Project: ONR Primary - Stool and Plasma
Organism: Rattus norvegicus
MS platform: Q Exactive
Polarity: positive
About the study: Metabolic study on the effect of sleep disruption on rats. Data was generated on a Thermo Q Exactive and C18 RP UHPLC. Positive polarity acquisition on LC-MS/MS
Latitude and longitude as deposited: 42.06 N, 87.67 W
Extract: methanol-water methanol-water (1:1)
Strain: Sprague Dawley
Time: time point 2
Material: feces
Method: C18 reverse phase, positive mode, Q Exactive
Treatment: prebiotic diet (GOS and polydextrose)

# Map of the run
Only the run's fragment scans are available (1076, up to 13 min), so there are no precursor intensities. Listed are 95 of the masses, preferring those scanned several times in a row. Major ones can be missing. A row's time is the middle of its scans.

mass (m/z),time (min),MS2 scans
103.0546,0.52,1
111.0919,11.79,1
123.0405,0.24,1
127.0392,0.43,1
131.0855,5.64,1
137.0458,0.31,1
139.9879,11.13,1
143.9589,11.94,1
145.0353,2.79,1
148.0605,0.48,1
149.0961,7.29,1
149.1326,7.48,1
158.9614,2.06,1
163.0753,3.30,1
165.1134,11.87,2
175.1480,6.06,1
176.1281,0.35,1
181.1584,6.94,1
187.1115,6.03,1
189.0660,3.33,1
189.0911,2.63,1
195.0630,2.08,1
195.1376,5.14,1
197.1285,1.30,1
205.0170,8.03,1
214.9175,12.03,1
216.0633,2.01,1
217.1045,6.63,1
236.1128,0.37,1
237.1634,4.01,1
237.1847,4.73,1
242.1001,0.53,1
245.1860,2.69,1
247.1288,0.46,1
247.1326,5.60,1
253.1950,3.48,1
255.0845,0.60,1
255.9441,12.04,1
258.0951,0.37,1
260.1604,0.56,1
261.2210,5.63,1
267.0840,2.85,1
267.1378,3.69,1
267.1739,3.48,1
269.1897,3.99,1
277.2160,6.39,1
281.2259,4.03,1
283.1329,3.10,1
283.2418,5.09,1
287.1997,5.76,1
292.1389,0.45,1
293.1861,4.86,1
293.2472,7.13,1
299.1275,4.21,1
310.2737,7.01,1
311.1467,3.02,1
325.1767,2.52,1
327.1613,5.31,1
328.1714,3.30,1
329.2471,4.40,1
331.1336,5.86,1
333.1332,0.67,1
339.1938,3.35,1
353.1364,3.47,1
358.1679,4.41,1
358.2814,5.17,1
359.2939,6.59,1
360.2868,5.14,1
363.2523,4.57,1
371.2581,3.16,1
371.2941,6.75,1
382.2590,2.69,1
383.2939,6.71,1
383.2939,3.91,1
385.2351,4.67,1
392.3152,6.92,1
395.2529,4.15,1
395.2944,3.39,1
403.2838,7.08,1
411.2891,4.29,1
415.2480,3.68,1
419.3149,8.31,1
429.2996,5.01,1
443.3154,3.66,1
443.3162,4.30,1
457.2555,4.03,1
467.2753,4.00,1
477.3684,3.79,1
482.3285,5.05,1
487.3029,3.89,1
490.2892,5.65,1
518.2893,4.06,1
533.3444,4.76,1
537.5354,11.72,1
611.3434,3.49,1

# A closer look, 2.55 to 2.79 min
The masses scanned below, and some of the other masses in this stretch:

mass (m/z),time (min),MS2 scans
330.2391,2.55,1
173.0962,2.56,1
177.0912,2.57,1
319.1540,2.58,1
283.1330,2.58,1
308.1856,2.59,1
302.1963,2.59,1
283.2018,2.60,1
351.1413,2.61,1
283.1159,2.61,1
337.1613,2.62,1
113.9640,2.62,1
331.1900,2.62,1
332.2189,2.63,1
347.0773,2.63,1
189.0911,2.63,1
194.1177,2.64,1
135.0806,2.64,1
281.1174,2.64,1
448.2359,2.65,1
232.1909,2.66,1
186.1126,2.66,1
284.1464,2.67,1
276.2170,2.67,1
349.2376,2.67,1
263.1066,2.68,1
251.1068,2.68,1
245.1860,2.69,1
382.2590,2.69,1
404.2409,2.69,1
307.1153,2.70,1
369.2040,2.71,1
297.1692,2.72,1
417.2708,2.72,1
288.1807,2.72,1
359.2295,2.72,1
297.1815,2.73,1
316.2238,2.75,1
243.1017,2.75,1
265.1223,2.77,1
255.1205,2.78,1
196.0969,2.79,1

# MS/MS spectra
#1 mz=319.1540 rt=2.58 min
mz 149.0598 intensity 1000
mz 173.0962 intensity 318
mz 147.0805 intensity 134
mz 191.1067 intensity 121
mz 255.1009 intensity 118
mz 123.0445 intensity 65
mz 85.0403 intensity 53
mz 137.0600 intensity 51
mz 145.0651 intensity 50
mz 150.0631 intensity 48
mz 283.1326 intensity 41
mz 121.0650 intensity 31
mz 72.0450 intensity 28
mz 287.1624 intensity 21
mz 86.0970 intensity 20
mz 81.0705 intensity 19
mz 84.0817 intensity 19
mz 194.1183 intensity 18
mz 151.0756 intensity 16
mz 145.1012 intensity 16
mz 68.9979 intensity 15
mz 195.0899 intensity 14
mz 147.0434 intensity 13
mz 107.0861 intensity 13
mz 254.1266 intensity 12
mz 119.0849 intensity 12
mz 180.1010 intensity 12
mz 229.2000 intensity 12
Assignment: Ion formula probably C18H23O5+.
Peaks:
- 123.0445 = C7H7O2+
- 137.0600 = C8H9O2+
- 145.0651 = C10H9O+
- 147.0805 = C10H11O+
- 149.0598 = C9H9O2+
- 173.0962 = C12H13O+
- 191.1067 = C12H15O2+
- 283.1326 = C18H19O3+ loss of 2 H2O

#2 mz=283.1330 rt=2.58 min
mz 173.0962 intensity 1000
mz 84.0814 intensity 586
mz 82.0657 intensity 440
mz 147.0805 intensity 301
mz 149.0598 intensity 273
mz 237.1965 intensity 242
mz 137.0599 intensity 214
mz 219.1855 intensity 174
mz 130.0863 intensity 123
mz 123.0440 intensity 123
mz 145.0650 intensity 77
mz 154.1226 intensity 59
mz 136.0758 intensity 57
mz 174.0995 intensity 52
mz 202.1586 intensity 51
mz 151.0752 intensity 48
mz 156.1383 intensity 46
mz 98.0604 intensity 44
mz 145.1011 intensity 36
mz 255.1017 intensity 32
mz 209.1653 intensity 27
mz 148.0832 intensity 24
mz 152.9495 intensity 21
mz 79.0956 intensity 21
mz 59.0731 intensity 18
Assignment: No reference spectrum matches. No confident formula. Low-mass fragments fit 154.1226 C9H16NO+, 137.0599 C8H9O2+, 136.0758 C8H10NO+, 130.0863 C6H12NO2+, 123.0440 C7H7O2+, 84.0814 C5H10N+, 82.0657 C5H8N+. Commonly read as 84.0814 (lysine or pipecolate immonium), though other structures fit.

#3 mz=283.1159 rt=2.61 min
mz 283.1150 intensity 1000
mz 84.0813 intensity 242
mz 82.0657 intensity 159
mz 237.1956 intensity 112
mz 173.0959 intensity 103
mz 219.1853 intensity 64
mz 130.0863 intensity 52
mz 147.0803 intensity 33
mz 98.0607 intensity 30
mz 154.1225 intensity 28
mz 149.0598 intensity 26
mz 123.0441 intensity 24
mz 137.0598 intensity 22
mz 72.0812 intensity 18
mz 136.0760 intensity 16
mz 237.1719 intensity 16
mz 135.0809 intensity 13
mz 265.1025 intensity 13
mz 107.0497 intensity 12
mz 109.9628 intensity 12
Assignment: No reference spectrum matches. No confident formula. Low-mass fragments fit 173.0959 C12H13O+, 136.0760 C8H10NO+, 130.0863 C6H12NO2+, 123.0441 C7H7O2+, 107.0497 C7H7O+, 84.0813 C5H10N+, 82.0657 C5H8N+, 72.0812 C4H10N+. Commonly read as 84.0813 (lysine or pipecolate immonium), though other structures fit.

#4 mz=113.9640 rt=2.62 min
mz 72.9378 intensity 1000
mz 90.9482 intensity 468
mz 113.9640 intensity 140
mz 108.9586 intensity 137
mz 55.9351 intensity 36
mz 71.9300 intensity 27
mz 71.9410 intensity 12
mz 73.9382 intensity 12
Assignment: Likely iron adduct ion: FeC2H4NO+.

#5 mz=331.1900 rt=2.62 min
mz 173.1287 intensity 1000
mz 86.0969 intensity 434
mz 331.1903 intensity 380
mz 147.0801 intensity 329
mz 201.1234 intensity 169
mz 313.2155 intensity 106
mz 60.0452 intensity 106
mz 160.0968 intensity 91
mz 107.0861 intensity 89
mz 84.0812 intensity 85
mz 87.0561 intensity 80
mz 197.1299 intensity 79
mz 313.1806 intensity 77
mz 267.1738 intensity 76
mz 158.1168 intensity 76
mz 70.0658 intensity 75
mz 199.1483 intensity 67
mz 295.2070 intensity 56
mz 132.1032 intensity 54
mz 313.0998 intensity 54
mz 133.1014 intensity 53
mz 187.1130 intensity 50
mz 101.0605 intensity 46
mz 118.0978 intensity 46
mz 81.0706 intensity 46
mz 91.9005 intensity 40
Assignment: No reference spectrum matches. No confident formula. Low-mass fragments fit 173.1287 C8H17N2O2+, 133.1014 C10H13+, 107.0861 C8H11+, 86.0969 C5H12N+, 84.0812 C5H10N+. Commonly read as 86.0969 (leucine or isoleucine immonium), though other structures fit.

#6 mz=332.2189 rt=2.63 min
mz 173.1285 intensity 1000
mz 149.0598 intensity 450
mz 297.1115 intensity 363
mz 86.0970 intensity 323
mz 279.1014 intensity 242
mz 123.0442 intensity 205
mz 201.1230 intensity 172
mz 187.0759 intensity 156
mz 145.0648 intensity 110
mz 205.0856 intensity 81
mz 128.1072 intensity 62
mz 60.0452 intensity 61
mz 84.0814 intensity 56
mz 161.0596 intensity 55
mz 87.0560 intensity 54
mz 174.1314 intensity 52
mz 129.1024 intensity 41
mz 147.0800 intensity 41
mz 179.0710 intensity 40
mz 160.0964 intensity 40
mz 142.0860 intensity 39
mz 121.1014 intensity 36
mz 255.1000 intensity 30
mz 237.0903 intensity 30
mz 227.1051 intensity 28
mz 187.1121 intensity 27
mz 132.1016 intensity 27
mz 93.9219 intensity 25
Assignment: [M+H]+ of C15H29N3O5; a weak lead is Ser-Ile-Ile, CCC(C)C(NC(=O)C(NC(=O)C(N)CO)C(C)CC)C(=O)O or something close to it.
Peaks:
- 60.0452 = C2H6NO+
- 84.0814 = C5H10N+
- 86.0970 = C5H12N+
- 87.0560 = C3H7N2O+
- 123.0442 = C7H7O2+
- 128.1072 = C7H14NO+
- 129.1024 = C6H13N2O+
- 145.0648 = C10H9O+
- 147.0800 = C10H11O+
- 149.0598 = C9H9O2+
- 160.0964 = C7H14NO3+
- 161.0596 = C10H9O2+
- 173.1285 = C8H17N2O2+
- 179.0710 = C10H11O3+
- 201.1230 = C9H17N2O3+
Ranked candidates for C15H29N3O5 [M+H]+:
- 9% Ser-Ile-Ile, CCC(C)C(NC(=O)C(NC(=O)C(N)CO)C(C)CC)C(=O)O
- 4% Ser-Leu-Leu, CC(C)CC(NC(=O)C(CC(C)C)NC(=O)C(N)CO)C(=O)O
- 3% Ser-Ile-Leu, CCC(C)C(NC(=O)C(N)CO)C(=O)NC(CC(C)C)C(=O)O
- 84% other

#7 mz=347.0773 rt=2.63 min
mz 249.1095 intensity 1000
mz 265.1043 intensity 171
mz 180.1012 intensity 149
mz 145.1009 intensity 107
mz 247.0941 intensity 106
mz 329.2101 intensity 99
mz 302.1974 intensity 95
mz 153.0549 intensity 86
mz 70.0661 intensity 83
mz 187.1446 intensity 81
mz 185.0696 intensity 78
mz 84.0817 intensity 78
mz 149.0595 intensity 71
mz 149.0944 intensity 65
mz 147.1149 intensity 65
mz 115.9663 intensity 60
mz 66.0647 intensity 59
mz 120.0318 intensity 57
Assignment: Ion formula probably C12H20NaO8S+.
Peaks:
- 145.1009 = C11H13+
- 149.0595 = C9H9O2+
- 149.0944 = C8H14NaO+
- 153.0549 = C8H9O3+
- 249.1095 = C12H18NaO4+ loss of H2O4S
- 265.1043 = C12H18NaO5+ loss of H2O3S

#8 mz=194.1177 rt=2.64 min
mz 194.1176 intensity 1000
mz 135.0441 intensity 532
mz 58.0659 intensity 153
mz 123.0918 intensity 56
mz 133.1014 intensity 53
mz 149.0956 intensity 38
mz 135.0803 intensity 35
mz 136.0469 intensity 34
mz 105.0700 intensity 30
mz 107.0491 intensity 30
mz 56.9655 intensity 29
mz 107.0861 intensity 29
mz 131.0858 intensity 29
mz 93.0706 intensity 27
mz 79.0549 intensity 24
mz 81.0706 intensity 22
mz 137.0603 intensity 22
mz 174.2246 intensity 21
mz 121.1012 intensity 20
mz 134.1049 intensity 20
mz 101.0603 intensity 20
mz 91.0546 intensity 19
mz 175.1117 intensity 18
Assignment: [M]+ of C11H16NO2; best candidate, uncertain: (4-carboxyphenyl)methyl-trimethylazanium, C[N+](C)(C)Cc1ccc(C(=O)O)cc1.
Peaks:
- 58.0659 = C3H8N+
- 79.0549 = C6H7+
- 81.0706 = C6H9+
- 93.0706 = C7H9+
- 105.0700 = C8H9+ loss of C3H7NO2
- 107.0491 = C7H7O+ loss of C4H9NO
- 107.0861 = C8H11+ loss of C3H5NO2
- 131.0858 = C10H11+ loss of CH5NO2
- 133.1014 = C10H13+ loss of CH3NO2
- 135.0441 = C8H7O2+ loss of C3H9N
- 135.0803 = C9H11O+ loss of C2H5NO
- 137.0603 = C8H9O2+ loss of C3H7N
- 149.0956 = C10H13O+ loss of CH3NO
- 194.1176 = C11H16NO2+ precursor
Ranked candidates for C11H16NO2 [M]+:
- 53% (4-carboxyphenyl)methyl-trimethylazanium, C[N+](C)(C)Cc1ccc(C(=O)O)cc1
- 6% (3-carboxyphenyl)methyl-trimethylazanium, C[N+](C)(C)Cc1cccc(C(=O)O)c1
- 41% other

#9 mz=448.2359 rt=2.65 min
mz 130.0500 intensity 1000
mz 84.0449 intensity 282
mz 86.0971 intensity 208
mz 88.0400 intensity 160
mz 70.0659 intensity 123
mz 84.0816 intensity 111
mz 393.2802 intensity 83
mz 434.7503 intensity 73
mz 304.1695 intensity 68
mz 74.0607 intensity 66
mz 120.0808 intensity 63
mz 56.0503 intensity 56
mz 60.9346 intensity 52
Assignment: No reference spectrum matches. Ranked ion formulas (unconfirmed): C24H35ClN3O3+ 0.13; C21H38NO7S+ 0.09. Low-mass fragments fit 130.0500 C5H8NO3+, 120.0808 C8H10N+, 84.0449 C4H6NO+. Commonly read as 84.0449 (glutamate or glutamine fragment), though other structures fit.

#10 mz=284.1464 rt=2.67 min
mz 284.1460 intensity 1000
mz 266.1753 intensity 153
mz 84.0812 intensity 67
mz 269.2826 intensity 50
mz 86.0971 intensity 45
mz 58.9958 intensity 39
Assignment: Ion formula probably C18H22NS+.

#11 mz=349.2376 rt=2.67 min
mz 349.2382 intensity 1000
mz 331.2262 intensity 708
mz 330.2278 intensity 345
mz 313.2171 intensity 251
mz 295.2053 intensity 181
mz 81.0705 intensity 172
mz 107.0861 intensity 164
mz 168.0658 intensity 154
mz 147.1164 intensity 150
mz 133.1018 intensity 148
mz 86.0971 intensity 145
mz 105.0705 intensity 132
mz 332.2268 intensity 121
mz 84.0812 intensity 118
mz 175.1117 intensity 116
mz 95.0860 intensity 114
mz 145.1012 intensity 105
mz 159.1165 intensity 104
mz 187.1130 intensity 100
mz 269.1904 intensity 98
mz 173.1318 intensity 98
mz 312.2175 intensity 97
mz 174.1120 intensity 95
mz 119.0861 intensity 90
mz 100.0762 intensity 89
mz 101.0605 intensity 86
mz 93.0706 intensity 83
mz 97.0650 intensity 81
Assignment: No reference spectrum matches. No confident formula. Precursor loses 2 H2O to 313.2171. Low-mass fragments fit 145.1012 C11H13+, 133.1018 C10H13+, 119.0861 C9H11+, 107.0861 C8H11+, 105.0705 C8H9+, 100.0762 C5H10NO+, 97.0650 C6H9O+, 95.0860 C7H11+, 84.0812 C5H10N+, 81.0705 C6H9+. Commonly read as 84.0812 (lysine or pipecolate immonium), though other structures fit.

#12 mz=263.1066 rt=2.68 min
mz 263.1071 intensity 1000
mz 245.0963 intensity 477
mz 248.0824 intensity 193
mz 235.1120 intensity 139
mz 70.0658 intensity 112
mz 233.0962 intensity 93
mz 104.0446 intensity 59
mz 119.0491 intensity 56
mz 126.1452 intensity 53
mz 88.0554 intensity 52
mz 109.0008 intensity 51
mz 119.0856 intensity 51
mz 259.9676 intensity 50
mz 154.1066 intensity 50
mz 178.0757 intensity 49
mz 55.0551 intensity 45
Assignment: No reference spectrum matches. No confident formula. Precursor loses H2O to 245.0963, CO to 235.1120, CH2O to 233.0962.

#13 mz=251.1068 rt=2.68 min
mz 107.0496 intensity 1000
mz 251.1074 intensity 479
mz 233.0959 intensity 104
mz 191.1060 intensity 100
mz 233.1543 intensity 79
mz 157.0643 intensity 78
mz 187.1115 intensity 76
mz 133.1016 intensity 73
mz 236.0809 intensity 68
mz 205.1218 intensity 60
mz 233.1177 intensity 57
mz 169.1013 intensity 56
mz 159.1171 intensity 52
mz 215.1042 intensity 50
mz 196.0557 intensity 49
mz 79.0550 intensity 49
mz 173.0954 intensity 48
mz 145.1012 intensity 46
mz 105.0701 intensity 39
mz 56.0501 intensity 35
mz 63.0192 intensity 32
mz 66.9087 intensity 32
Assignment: Ion formula probably C17H15O2+.
Peaks:
- 79.0550 = C6H7+
- 107.0496 = C7H7O+
- 157.0643 = C11H9O+ loss of C6H6O
- 169.1013 = C13H13+ loss of C4H2O2
- 233.0959 = C17H13O+ loss of H2O
- 251.1074 = C17H15O2+ precursor

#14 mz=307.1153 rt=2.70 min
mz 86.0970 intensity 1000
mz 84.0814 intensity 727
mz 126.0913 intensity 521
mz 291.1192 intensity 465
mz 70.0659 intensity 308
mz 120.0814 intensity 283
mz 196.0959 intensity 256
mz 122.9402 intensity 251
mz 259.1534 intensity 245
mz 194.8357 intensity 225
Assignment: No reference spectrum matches. No confident formula. Low-mass fragments fit 126.0913 C7H12NO+, 120.0814 C8H10N+, 86.0970 C5H12N+, 84.0814 C5H10N+. Commonly read as 120.0814 (phenylalanine immonium), 86.0970 (leucine or isoleucine immonium), 84.0814 (lysine or pipecolate immonium), though other structures fit.

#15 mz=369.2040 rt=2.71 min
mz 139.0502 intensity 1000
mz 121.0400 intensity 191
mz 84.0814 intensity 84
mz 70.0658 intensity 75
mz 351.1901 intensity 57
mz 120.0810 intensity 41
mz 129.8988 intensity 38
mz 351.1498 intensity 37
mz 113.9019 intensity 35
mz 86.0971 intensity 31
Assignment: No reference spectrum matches. Ranked ion formulas (unconfirmed): C19H25N6O2+ 0.23. Low-mass fragments fit 139.0502 C6H7N2O2+, 84.0814 C5H10N+.

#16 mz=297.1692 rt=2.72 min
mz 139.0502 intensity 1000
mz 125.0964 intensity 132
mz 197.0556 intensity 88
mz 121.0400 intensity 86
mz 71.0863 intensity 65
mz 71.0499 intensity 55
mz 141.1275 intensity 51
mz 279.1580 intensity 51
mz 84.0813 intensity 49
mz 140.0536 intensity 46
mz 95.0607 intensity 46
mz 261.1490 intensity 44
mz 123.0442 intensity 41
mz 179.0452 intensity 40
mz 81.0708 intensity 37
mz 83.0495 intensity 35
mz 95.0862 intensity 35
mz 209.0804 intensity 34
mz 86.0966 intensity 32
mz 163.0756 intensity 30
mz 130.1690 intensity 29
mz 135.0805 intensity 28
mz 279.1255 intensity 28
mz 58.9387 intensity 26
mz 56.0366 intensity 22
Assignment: Ion formula probably C16H25O5+. The call may need more than this one scan. Some main peaks are unassigned, so the spectrum may be mixed.

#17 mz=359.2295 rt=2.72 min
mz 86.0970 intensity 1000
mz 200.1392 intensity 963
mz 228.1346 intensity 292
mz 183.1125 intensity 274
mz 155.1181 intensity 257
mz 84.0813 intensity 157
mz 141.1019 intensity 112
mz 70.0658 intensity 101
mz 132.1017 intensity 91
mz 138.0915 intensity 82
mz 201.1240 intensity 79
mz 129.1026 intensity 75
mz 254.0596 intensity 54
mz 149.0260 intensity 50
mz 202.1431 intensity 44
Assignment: [M+H]+ of C16H30N4O5; a weak lead is Asn-Ile-Leu, CCC(C)C(NC(=O)C(N)CC(N)=O)C(=O)NC(CC(C)C)C(=O)O or something close to it.
Peaks:
- 70.0658 = C4H8N+
- 84.0813 = C5H10N+
- 86.0970 = C5H12N+
- 129.1026 = C6H13N2O+
- 132.1017 = C6H14NO2+
- 138.0915 = C8H12NO+
- 141.1019 = C7H13N2O+
- 155.1181 = C8H15N2O+
- 183.1125 = C9H15N2O2+
- 200.1392 = C9H18N3O2+
- 201.1240 = C9H17N2O3+
- 228.1346 = C10H18N3O3+

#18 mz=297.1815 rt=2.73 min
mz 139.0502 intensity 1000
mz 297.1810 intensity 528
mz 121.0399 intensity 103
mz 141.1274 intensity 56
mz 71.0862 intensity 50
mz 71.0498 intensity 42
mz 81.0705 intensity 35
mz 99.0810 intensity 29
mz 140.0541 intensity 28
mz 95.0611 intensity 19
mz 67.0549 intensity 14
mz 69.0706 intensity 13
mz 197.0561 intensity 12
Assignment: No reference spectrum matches. Ranked ion formulas (unconfirmed): C15H25N2O4+ 0.24. Low-mass fragments fit 141.1274 C9H17O+, 139.0502 C6H7N2O2+.

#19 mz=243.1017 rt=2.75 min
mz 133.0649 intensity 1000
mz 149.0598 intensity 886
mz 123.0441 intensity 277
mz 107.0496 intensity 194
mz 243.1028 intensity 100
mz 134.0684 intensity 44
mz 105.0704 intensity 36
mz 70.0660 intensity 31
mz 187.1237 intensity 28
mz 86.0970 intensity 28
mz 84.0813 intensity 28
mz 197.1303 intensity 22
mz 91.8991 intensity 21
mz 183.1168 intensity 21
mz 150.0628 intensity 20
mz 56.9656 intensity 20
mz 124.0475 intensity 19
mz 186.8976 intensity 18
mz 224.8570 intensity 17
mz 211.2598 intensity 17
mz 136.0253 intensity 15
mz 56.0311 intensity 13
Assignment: Likely Equol, Oc1ccc(C2COc3cc(O)ccc3C2)cc1 (C15H14O3, [M+H]+). Class: Isoflavonoids.
Peaks:
- 107.0496 = C7H7O+ hydroxybenzyl
- 123.0441 = C7H7O2+
- 133.0649 = C9H9O+
- 149.0598 = C9H9O2+ (*C1COc2cc(O)ccc2C1)
- 243.1028 = C15H15O3+ precursor
Ranked candidates for C15H14O3 [M+H]+:
- 80% Equol, Oc1ccc(C2COc3cc(O)ccc3C2)cc1
- 4% 7,4'-Dihydroxyflavan, Oc1ccc(C2CCc3ccc(O)cc3O2)cc1
- 16% other

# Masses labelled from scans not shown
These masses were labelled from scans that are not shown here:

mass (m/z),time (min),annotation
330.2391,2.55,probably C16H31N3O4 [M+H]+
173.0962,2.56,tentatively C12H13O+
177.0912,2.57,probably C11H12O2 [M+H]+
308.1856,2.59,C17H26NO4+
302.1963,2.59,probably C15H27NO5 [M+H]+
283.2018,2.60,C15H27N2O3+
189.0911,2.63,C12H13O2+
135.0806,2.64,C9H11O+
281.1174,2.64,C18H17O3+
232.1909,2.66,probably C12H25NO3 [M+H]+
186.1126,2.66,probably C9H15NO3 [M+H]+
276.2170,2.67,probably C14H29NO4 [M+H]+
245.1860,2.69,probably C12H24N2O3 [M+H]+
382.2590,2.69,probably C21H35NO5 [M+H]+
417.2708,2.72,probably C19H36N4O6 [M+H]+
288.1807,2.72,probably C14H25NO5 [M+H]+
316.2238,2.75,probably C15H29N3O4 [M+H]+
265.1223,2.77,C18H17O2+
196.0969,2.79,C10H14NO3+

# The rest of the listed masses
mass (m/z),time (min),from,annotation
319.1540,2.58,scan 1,tentatively C18H23O5+
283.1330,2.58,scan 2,no label
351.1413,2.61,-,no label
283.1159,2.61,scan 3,no label
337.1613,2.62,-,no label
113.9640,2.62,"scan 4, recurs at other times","probably an iron adduct ion (perhaps background, or a peak's tail)"
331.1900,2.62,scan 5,no label
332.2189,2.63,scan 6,"tentatively Ser-Ile-Ile or an isomer, C15H29N3O5 [M+H]+"
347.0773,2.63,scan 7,tentatively C12H20NaO8S+
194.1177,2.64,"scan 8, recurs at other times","tentatively (4-carboxyphenyl)methyl-trimethylazanium, C11H16NO2 [M]+, usually a lab contaminant (perhaps background, or a peak's tail)"
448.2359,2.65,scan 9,no label
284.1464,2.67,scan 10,tentatively C18H22NS+
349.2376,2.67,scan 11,no label
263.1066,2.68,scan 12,no label
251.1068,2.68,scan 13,tentatively C17H15O2+
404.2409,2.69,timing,probably [M+Na]+ of the molecule that gives 382.2590 (C21H35NO5)
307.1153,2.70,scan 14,no label
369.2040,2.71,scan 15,no label
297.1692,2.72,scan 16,tentatively C16H25O5+ (the spectrum may be mixed)
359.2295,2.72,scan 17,"tentatively Asn-Ile-Leu or an isomer, C16H30N4O5 [M+H]+"
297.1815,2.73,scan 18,no label
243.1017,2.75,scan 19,"likely Equol, C15H14O3 [M+H]+"
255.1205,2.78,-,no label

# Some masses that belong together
- At 2.69 min, 2 masses probably come from one molecule, C21H35NO5: 382.2590 [M+H]+ and 404.2409 [M+Na]+.